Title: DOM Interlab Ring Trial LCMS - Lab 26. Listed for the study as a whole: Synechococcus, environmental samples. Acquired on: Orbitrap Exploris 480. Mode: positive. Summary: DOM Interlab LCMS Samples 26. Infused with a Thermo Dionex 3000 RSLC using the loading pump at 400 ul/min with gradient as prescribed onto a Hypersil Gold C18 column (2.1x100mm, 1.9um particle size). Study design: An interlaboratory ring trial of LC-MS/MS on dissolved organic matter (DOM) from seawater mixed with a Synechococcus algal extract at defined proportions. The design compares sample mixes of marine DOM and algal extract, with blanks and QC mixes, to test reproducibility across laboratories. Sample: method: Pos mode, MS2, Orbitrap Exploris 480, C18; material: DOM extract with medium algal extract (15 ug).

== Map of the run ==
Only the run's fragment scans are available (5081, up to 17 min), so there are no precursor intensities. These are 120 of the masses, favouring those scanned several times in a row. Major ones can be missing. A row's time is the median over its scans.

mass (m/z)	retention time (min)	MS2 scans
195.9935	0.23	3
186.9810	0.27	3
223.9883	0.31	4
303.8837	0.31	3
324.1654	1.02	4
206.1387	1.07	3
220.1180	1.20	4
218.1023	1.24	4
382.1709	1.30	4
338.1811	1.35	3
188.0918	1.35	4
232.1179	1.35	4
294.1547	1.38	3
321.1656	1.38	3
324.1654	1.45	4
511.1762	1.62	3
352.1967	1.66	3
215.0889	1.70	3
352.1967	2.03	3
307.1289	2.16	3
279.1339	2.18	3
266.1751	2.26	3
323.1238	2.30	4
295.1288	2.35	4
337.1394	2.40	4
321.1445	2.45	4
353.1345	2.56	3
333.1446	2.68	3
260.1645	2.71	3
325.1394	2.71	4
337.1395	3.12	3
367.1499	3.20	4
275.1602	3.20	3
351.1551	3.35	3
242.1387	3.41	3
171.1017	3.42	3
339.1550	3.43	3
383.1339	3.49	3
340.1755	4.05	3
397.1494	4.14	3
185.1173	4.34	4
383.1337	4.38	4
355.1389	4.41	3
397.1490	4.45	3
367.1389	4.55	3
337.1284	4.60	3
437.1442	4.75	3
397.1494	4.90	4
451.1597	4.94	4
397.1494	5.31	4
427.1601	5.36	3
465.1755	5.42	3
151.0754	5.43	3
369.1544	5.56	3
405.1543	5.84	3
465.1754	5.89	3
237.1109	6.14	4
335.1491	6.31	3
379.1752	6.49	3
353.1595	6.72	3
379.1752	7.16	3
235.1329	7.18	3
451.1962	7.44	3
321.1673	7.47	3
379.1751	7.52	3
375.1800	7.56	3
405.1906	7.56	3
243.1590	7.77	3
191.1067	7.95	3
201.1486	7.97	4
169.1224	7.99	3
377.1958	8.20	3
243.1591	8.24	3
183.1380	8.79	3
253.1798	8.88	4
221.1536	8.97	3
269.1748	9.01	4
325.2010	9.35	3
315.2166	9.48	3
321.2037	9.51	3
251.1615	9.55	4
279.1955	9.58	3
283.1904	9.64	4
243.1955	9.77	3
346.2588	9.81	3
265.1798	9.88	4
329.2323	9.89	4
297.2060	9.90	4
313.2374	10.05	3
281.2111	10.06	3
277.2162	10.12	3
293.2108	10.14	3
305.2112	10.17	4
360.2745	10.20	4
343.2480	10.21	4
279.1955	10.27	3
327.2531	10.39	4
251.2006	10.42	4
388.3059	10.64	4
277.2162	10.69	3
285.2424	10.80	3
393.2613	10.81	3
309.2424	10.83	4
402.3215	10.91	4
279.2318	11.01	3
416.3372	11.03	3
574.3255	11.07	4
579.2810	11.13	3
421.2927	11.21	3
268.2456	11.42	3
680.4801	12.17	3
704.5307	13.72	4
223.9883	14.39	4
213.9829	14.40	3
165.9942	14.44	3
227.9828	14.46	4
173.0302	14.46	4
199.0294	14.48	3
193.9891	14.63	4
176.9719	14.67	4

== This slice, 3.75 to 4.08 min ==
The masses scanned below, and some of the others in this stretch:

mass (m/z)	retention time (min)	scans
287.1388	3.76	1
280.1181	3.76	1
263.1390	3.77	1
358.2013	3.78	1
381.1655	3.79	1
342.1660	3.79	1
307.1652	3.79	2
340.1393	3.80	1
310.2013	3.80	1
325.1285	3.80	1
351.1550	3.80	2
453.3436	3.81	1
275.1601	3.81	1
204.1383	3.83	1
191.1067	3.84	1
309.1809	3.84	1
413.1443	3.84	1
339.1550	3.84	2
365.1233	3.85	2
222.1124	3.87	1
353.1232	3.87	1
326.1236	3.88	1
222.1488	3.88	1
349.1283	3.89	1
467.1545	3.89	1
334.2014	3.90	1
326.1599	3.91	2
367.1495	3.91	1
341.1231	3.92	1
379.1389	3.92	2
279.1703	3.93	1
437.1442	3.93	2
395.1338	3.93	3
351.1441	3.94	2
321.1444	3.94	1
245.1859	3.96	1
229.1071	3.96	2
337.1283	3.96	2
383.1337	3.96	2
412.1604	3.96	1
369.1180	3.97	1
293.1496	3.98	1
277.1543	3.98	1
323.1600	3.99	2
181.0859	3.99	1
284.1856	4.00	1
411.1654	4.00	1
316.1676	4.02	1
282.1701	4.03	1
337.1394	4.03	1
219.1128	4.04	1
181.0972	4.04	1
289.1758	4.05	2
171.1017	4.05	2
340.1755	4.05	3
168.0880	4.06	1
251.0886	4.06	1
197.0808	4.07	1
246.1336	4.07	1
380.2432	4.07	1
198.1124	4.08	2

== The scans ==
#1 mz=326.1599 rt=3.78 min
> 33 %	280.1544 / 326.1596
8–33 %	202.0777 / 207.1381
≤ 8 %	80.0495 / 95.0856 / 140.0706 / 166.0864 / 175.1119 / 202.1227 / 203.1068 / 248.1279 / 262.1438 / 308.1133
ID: Level 3: related to the [M+H]+ ion of 3-Pyrrolidineacetic acid, 2-carboxy-4-[(1Z,3E,5R)-5-carboxy-1-methyl-1,3-hexadien-1-yl]-, (2S,3S,4S)-, CC(=CC=CC(C)C(=O)O)C1CNC(C(=O)O)C1CC(=O)O, with +CH2 (+14.0157 Da). That gives C16H23NO6 ([M+H]+). The link is tentative.
Fragment ions: 326.1596 precursor | 280.1544 C15H22NO4+ (loss of CH2O2) | 262.1438 C15H20NO3+ (loss of CH2O2 + H2O) | 248.1279 C14H18NO3+ (loss of C2H6O3) | 207.1381 C13H19O2+ (loss of C3H5NO4) | 203.1068 C13H15O2+ (loss of C3H9NO4) | 202.1227 C13H16NO+ (loss of C3H8O5) | 175.1119 C12H15O+ (loss of C4H9NO5) | 166.0864 C9H12NO2+ (loss of C7H12O4) | 140.0706 C7H10NO2+ (loss of C9H14O4) | 95.0856 C7H11+ | 80.0495 C5H6N+

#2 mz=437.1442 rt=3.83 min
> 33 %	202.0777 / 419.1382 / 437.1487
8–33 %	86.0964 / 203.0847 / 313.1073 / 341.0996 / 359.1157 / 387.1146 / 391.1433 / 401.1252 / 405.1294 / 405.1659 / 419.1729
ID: Low-mass fragments fit 86.0964 C5H12N+. Possible markers: 86.0964 (leucine or isoleucine immonium). Formula: undetermined. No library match.

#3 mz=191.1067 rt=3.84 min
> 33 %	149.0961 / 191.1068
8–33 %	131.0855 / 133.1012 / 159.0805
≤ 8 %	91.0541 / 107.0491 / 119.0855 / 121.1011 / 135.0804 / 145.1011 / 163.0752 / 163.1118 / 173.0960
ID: The ion is C12H15O2+. (p = 1.00).
Fragment ions: 191.1068 precursor | 173.0960 C12H13O+ (loss of H2O) | 163.1118 C11H15O+ (loss of CO) | 163.0752 C10H11O2+ (loss of C2H4) | 159.0805 C11H11O+ (loss of CH4O) | 149.0961 C10H13O+ (loss of C2H2O) | 145.1011 C11H13+ (loss of CH2O2) | 135.0804 C9H11O+ (loss of C3H4O) | 133.1012 C10H13+ (loss of C2H2O2) | 131.0855 C10H11+ (loss of C2H4O2) | 121.1011 C9H13+ (loss of C3H2O2) | 119.0855 C9H11+ (loss of C3H4O2) | 107.0491 C7H7O+ (loss of C5H8O) | 91.0541 C7H7+ (loss of C5H8O2)

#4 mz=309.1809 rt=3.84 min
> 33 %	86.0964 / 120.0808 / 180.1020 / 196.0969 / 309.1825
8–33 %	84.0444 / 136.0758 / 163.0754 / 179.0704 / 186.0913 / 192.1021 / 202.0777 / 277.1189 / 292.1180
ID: Ion C16H25N2O4+, likely [M+H]+ of C16H24N2O4; structure open. (p = 0.88). Likely class: Carboxylic acids and derivatives.
Fragment ions: 309.1825 precursor | 196.0969 C10H14NO3+ (loss of C6H11NO) | 192.1021 C11H14NO2+ (loss of C5H11NO2) | 180.1020 C10H14NO2+ (loss of C6H11NO2) | 179.0704 C10H11O3+ (loss of C6H14N2O) | 163.0754 C10H11O2+ (loss of C6H14N2O2) | 136.0758 C8H10NO+ (loss of C8H15NO3) | 120.0808 C8H10N+ (loss of C8H15NO4) | 86.0964 C5H12N+ | 84.0444 C4H6NO+

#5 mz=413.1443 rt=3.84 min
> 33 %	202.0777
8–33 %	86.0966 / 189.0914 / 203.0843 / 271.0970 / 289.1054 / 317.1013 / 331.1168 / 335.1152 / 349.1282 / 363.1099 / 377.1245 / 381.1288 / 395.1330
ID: Losses from the precursor: H2O to 395.1330, CH2O2 + H2O to 349.1282. Low-mass fragments fit 86.0966 C5H12N+. Formula: undetermined. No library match.

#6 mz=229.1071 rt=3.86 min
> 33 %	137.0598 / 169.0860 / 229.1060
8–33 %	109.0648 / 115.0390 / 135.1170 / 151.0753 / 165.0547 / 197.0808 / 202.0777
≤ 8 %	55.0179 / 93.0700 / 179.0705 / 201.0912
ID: Ion C11H17O5+, likely [M+H]+ of C11H16O5; structure open. (p = 0.88).
Fragment ions: 229.1060 precursor | 197.0808 C10H13O4+ (loss of CH4O) | 179.0705 C10H11O3+ | 169.0860 C9H13O3+ (loss of C2H4O2) | 165.0547 C9H9O3+ | 151.0753 C9H11O2+ (loss of C2H6O3) | 137.0598 C8H9O2+ (loss of C3H8O3) | 115.0390 C5H7O3+ (loss of C6H10O2) | 109.0648 C7H9O+ (loss of C4H8O4) | 93.0700 C7H9+ (loss of C4H8O5) | 55.0179 C3H3O+ (loss of C8H14O4)

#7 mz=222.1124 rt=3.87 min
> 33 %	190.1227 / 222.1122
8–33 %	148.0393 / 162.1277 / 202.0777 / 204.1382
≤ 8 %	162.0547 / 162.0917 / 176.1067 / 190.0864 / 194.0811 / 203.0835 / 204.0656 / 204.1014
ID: Ion C12H16NO3+, likely [M+H]+ of C12H15NO3; structure open.

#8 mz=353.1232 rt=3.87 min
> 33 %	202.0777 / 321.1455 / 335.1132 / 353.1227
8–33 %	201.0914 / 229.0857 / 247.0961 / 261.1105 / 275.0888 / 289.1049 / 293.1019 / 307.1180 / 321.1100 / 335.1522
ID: Ion C17H21O8+, likely [M+H]+ of C17H20O8; structure open. (p = 0.95).
Fragment ions: 353.1227 precursor | 335.1132 C17H19O7+ (loss of H2O) | 307.1180 C16H19O6+ (loss of CH2O2) | 293.1019 C15H17O6+ (loss of C2H4O2) | 247.0961 C14H15O4+ (loss of C3H6O4) | 229.0857 C14H13O3+ (loss of C3H8O5) | 201.0914 C13H13O2+ (loss of C4H8O6)
Structure candidates for C17H20O8 [M+H]+, most likely first: Perenniporide d, CCc1c(OC)cc2c(c1O)C(=O)CC1(OC)OC(=O)C(O)CC21O 21% | something else 79%

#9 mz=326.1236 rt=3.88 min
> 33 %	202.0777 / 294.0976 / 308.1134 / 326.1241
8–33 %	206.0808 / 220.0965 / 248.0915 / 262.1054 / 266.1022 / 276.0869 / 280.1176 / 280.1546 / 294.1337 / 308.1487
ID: The ion is C15H20NO7+. (p = 1.00).
Fragment ions: 326.1241 precursor | 308.1134 C15H18NO6+ (loss of H2O) | 294.0976 C14H16NO6+ (loss of CH4O) | 280.1176 C14H18NO5+ (loss of CH2O2) | 276.0869 C14H14NO5+ | 266.1022 C13H16NO5+ (loss of C2H4O2) | 248.0915 C13H14NO4+ (loss of C2H6O3) | 220.0965 C12H14NO3+ (loss of C3H6O4) | 206.0808 C11H12NO3+ (loss of C4H8O4)

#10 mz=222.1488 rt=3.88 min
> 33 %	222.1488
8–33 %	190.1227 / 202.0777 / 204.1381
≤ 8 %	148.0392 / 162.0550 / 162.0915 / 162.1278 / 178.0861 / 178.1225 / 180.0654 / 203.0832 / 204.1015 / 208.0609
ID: Best ion formula, uncertain: C13H20NO2+.

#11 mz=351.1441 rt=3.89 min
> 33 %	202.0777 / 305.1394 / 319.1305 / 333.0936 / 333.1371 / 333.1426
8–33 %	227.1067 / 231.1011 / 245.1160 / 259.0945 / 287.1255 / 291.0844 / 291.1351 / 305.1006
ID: Ion C18H23O7+, likely [M+H]+ of C18H22O7; structure open.

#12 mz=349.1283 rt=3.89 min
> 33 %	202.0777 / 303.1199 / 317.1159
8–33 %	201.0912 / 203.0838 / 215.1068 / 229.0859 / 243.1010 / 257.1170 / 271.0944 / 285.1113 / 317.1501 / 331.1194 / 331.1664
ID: Losses from the precursor: CH2O2 + H2O to 285.1113. Formula: undetermined. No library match.

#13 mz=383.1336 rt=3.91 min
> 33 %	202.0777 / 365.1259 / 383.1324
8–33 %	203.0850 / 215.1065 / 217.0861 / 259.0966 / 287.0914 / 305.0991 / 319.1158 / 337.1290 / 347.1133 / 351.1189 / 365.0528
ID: Losses from the precursor: 2 H2O to 347.1133, CH2O2 to 337.1290. Formula: undetermined. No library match.

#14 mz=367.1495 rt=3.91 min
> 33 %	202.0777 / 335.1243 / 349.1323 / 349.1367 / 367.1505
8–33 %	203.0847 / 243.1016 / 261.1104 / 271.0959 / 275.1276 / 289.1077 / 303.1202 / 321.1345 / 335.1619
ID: Best ion formula, uncertain: C17H23N2O7+. Another ion of the same compound would help confirm this. (p = 0.88).
Fragment ions: 367.1505 precursor | 335.1243 C16H19N2O6+ (loss of CH4O) | 289.1077 C16H17O5+ (loss of CH6N2O2) | 275.1276 C16H19O4+ (loss of CH4N2O3) | 271.0959 C16H15O4+ | 243.1016 C15H15O3+ (loss of C2H8N2O4)

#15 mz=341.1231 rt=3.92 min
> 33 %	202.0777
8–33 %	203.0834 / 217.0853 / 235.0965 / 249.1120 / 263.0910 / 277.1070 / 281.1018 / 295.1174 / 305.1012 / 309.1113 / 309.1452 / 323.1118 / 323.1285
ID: Ion C16H21O8+, likely [M+H]+ of C16H20O8; structure open. (p = 0.81).
Fragment ions: 323.1118 C16H19O7+ (loss of H2O) | 305.1012 C16H17O6+ (loss of 2 H2O) | 295.1174 C15H19O6+ (loss of CH2O2) | 281.1018 C14H17O6+ (loss of C2H4O2) | 277.1070 C15H17O5+ (loss of CH2O2 + H2O) | 263.0910 C14H15O5+ (loss of C2H6O3) | 249.1120 C14H17O4+ (loss of C2H4O4) | 235.0965 C13H15O4+ (loss of C3H6O4) | 217.0853 C13H13O3+ (loss of C3H8O5)

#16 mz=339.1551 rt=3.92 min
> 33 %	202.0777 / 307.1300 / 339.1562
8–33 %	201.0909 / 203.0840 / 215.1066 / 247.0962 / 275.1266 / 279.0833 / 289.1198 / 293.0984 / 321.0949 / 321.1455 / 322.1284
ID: The ion is C16H23N2O6+.

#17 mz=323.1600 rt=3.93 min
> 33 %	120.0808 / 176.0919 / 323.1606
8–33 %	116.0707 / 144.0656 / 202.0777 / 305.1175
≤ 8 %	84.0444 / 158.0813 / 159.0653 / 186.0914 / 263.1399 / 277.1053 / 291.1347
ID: [M+H]+ of C16H22N2O5; probably COC(=O)CCC(NC(=O)C(N)Cc1ccccc1)C(=O)OC or a near isomer. (p = 0.72). Likely class: Carboxylic acids and derivatives.
Fragment ions: 323.1606 precursor | 291.1347 C15H19N2O4+ (loss of CH4O) | 263.1399 C14H19N2O3+ (loss of C2H4O2) | 176.0919 C7H14NO4+ (loss of C9H9NO) | 159.0653 C7H11O4+ (loss of C9H12N2O) | 158.0813 C7H12NO3+ (loss of C9H11NO2) | 144.0656 C6H10NO3+ (loss of C10H13NO2) | 120.0808 C8H10N+ | 116.0707 C5H10NO2+ | 84.0444 C4H6NO+

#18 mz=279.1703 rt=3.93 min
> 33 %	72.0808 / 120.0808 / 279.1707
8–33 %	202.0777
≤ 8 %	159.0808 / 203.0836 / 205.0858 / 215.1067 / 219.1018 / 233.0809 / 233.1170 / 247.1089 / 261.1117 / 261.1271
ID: Ion C15H23N2O3+, likely [M+H]+ of C15H22N2O3; structure open. (p = 0.92). Likely class: Carboxylic acids and derivatives.
Fragment ions: 279.1707 precursor | 233.1170 C14H17O3+ (loss of CH6N2) | 219.1018 C13H15O3+ (loss of C2H8N2) | 215.1067 C14H15O2+ | 205.0858 C12H13O3+ (loss of C3H10N2) | 159.0808 C11H11O+ (loss of C4H12N2O2) | 120.0808 C8H10N+ (loss of C7H13NO3) | 72.0808 C4H10N+

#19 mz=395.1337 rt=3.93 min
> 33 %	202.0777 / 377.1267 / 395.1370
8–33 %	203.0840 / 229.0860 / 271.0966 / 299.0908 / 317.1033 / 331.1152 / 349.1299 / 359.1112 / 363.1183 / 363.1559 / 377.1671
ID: Formula: undetermined. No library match.

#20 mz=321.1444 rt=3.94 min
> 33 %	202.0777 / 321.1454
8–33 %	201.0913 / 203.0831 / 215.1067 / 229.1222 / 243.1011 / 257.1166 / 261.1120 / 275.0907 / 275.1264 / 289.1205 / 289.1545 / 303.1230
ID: The ion is C16H21N2O5+. Another ion of the same compound would help confirm this. (p = 0.96).
Fragment ions: 321.1454 precursor | 275.0907 C15H15O5+ (loss of CH6N2) | 261.1120 C15H17O4+ (loss of CH4N2O) | 243.1011 C15H15O3+ (loss of CH6N2O2) | 229.1222 C15H17O2+ (loss of CH4N2O3) | 215.1067 C14H15O2+ (loss of C2H6N2O3) | 201.0913 C13H13O2+ (loss of C3H8N2O3)

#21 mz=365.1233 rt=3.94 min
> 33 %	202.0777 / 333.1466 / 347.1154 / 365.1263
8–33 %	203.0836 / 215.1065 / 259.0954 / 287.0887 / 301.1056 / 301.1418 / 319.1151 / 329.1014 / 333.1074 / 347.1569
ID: Losses from the precursor: 2 H2O to 329.1014. Formula: undetermined. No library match.

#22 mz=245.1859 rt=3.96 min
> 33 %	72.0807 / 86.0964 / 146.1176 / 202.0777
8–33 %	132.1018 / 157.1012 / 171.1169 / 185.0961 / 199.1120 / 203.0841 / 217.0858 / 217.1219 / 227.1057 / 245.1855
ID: The ion is C12H25N2O3+. This scan alone may not settle the call.

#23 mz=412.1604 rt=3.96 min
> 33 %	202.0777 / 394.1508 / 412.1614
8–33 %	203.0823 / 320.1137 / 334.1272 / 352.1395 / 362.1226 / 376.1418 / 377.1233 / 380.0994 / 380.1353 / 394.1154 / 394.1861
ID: The ion is C19H26NO9+. Another ion of the same compound would help confirm this. (p = 0.92).
Fragment ions: 412.1614 precursor | 394.1508 C19H24NO8+ (loss of H2O) | 377.1233 C19H21O8+ (loss of H2O + NH3) | 362.1226 C18H20NO7+ | 352.1395 C17H22NO7+ (loss of C2H4O2) | 320.1137 C16H18NO6+ (loss of C3H8O3)

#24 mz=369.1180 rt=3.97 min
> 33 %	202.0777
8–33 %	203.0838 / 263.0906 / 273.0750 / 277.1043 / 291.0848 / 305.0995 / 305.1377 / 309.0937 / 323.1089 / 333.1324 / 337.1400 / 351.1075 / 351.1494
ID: Losses from the precursor: H2O to 351.1075. Formula candidates: C17H21O9+ 0.93. If right, neutral C17H20O9, [M+H]+. Assuming C17H21O9+: fragments: 351.1075 C17H19O8+, 273.0750 C15H13O5+, 263.0906 C14H15O5+. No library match.

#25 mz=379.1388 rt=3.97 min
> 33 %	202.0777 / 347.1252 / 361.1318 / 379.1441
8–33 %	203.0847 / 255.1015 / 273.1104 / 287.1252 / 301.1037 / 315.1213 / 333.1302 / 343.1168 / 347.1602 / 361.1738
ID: Losses from the precursor: 2 H2O to 343.1168. Formula: undetermined. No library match.

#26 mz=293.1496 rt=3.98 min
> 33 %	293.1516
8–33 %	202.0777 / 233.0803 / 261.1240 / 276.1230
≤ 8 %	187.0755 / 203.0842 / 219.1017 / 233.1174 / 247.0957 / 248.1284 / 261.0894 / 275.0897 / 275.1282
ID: Losses from the precursor: NH3 to 276.1230, CH4O to 261.1240, CH3NO to 248.1284. Formula: undetermined. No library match.

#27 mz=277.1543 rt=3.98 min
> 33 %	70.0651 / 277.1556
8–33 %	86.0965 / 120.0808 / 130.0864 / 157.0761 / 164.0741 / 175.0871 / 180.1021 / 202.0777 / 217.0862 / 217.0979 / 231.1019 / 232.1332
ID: Ion C15H21N2O3+, likely [M+H]+ of C15H20N2O3; structure open. This scan alone may not settle the call. (p = 0.77).
Fragment ions: 277.1556 precursor | 232.1332 C14H18NO2+ (loss of CH3NO) | 231.1019 C14H15O3+ (loss of CH6N2) | 217.0979 C12H13N2O2+ (loss of C3H8O) | 217.0862 C13H13O3+ (loss of C2H8N2) | 180.1021 C10H14NO2+ (loss of C5H7NO) | 175.0871 C10H11N2O+ (loss of C5H10O2) | 157.0761 C10H9N2+ (loss of C5H12O3) | 130.0864 C6H12NO2+ (loss of C9H9NO) | 120.0808 C8H10N+ (loss of C7H11NO3) | 86.0965 C5H12N+ (loss of C10H9NO3) | 70.0651 C4H8N+

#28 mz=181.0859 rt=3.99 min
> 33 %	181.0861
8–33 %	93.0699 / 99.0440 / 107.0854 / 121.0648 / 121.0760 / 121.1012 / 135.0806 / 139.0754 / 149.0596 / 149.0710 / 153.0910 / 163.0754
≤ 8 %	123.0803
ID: The ion is C10H13O3+. (p = 1.00).
Fragment ions: 181.0861 precursor | 163.0754 C10H11O2+ (loss of H2O) | 153.0910 C9H13O2+ (loss of CO) | 149.0596 C9H9O2+ (loss of CH4O) | 139.0754 C8H11O2+ (loss of C2H2O) | 135.0806 C9H11O+ (loss of CH2O2) | 123.0803 C8H11O+ (loss of C2H2O2) | 121.0648 C8H9O+ (loss of C2H4O2) | 107.0854 C8H11+ (loss of C2H2O3) | 99.0440 C5H7O2+ (loss of C5H6O) | 93.0699 C7H9+ (loss of C3H4O3)

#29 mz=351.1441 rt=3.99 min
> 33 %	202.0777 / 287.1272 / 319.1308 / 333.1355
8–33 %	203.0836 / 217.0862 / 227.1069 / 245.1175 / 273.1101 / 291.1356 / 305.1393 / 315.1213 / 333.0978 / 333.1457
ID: Best ion formula, uncertain: C18H23O7+. Another ion of the same compound would help confirm this. (p = 0.56).
Fragment ions: 305.1393 C17H21O5+ (loss of CH2O2) | 287.1272 C17H19O4+ (loss of CH2O2 + H2O) | 245.1175 C15H17O3+ (loss of C3H6O4) | 227.1069 C15H15O2+ (loss of C3H8O5) | 217.0862 C13H13O3+ (loss of C5H10O4)

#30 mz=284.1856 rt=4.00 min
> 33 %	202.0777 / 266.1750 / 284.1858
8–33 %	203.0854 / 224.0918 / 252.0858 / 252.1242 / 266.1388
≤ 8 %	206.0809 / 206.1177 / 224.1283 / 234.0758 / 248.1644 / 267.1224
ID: The ion is C15H26NO4+.

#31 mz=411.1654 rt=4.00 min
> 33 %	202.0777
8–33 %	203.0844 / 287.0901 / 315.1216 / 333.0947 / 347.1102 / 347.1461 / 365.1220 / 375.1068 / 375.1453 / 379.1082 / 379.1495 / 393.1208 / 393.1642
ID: Losses from the precursor: 2 H2O to 375.1453. Formula: undetermined. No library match.

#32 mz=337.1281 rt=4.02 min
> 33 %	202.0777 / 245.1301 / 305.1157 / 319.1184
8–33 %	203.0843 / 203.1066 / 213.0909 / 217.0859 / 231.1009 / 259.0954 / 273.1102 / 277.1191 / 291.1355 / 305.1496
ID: Losses from the precursor: H2O to 319.1184. Formula: undetermined. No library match.

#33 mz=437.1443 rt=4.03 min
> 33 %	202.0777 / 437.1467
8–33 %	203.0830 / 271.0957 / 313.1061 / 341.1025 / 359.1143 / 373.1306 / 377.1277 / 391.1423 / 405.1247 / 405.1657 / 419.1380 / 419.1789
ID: Best ion formula, uncertain: C21H25O10+.

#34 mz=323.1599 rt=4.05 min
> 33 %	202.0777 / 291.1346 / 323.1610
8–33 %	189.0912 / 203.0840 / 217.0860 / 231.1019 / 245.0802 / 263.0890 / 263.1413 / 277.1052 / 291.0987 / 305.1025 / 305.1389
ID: The ion is C16H23N2O5+. (p = 0.98). Likely class: Carboxylic acids and derivatives. This scan alone may not settle the call.
Fragment ions: 323.1610 precursor | 291.1346 C15H19N2O4+ (loss of CH4O) | 245.0802 C14H13O4+ | 231.1019 C14H15O3+ (loss of C2H8N2O2) | 217.0860 C13H13O3+ (loss of C3H10N2O2) | 189.0912 C12H13O2+ (loss of C4H10N2O3)

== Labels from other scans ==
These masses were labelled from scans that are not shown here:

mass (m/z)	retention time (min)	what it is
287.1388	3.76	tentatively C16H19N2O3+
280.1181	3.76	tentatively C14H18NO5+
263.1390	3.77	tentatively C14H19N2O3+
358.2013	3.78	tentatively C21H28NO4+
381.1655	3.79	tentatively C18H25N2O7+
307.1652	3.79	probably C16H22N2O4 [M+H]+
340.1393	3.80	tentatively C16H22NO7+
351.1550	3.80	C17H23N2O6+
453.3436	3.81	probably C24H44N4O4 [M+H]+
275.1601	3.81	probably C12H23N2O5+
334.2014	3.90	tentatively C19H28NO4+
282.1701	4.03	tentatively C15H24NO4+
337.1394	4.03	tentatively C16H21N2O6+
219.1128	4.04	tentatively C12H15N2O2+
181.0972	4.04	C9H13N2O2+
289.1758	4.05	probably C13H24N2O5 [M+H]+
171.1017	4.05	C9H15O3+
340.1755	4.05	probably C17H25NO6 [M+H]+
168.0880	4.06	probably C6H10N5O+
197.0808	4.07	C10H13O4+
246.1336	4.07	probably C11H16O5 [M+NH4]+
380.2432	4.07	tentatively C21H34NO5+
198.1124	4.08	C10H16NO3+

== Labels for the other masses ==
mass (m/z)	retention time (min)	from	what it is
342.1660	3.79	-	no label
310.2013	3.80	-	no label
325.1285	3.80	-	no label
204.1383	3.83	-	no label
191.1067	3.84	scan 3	C12H15O2+
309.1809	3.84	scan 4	probably C16H24N2O4 [M+H]+
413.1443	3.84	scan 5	no label
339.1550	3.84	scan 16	probably C16H23N2O6+
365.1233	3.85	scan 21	no label
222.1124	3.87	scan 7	probably C12H15NO3 [M+H]+
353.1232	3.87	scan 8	probably C17H20O8 [M+H]+
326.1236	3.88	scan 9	C15H20NO7+
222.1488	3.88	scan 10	tentatively C13H20NO2+
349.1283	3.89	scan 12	no label
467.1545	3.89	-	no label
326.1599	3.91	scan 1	probably C16H23NO6 [M+H]+
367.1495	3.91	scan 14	tentatively C17H23N2O7+
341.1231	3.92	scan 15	probably C16H20O8 [M+H]+
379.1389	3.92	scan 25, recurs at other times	no label (perhaps background, or a peak's tail)
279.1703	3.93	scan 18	probably C15H22N2O3 [M+H]+
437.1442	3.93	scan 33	tentatively C21H25O10+
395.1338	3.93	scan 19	no label
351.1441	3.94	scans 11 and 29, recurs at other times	probably C18H22O7 [M+H]+ (perhaps background, or a peak's tail)
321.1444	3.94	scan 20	probably C16H21N2O5+
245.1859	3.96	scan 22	probably C12H25N2O3+
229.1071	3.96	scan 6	probably C11H16O5 [M+H]+
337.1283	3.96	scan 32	no label
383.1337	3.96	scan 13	no label
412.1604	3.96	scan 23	probably C19H26NO9+
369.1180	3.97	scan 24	no label
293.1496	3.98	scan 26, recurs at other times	no label (perhaps background, or a peak's tail)
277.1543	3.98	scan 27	probably C15H20N2O3 [M+H]+
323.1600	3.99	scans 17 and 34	likely COC(=O)CCC(NC(=O)C(N)Cc1ccccc1)C(=O)OC or an isomer, C16H22N2O5 [M+H]+
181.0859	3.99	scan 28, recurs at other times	C10H13O3+ (perhaps background, or a peak's tail)
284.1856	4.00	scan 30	probably C15H26NO4+
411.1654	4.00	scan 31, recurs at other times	no label (perhaps background, or a peak's tail)
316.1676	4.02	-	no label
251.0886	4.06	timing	probably [M+Na]+ of the molecule that gives 246.1336 (C11H16O5)

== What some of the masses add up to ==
- At 4.07 min, 2 masses probably come from one molecule, C11H16O5: 246.1336 [M+NH4]+ and 251.0886 [M+Na]+.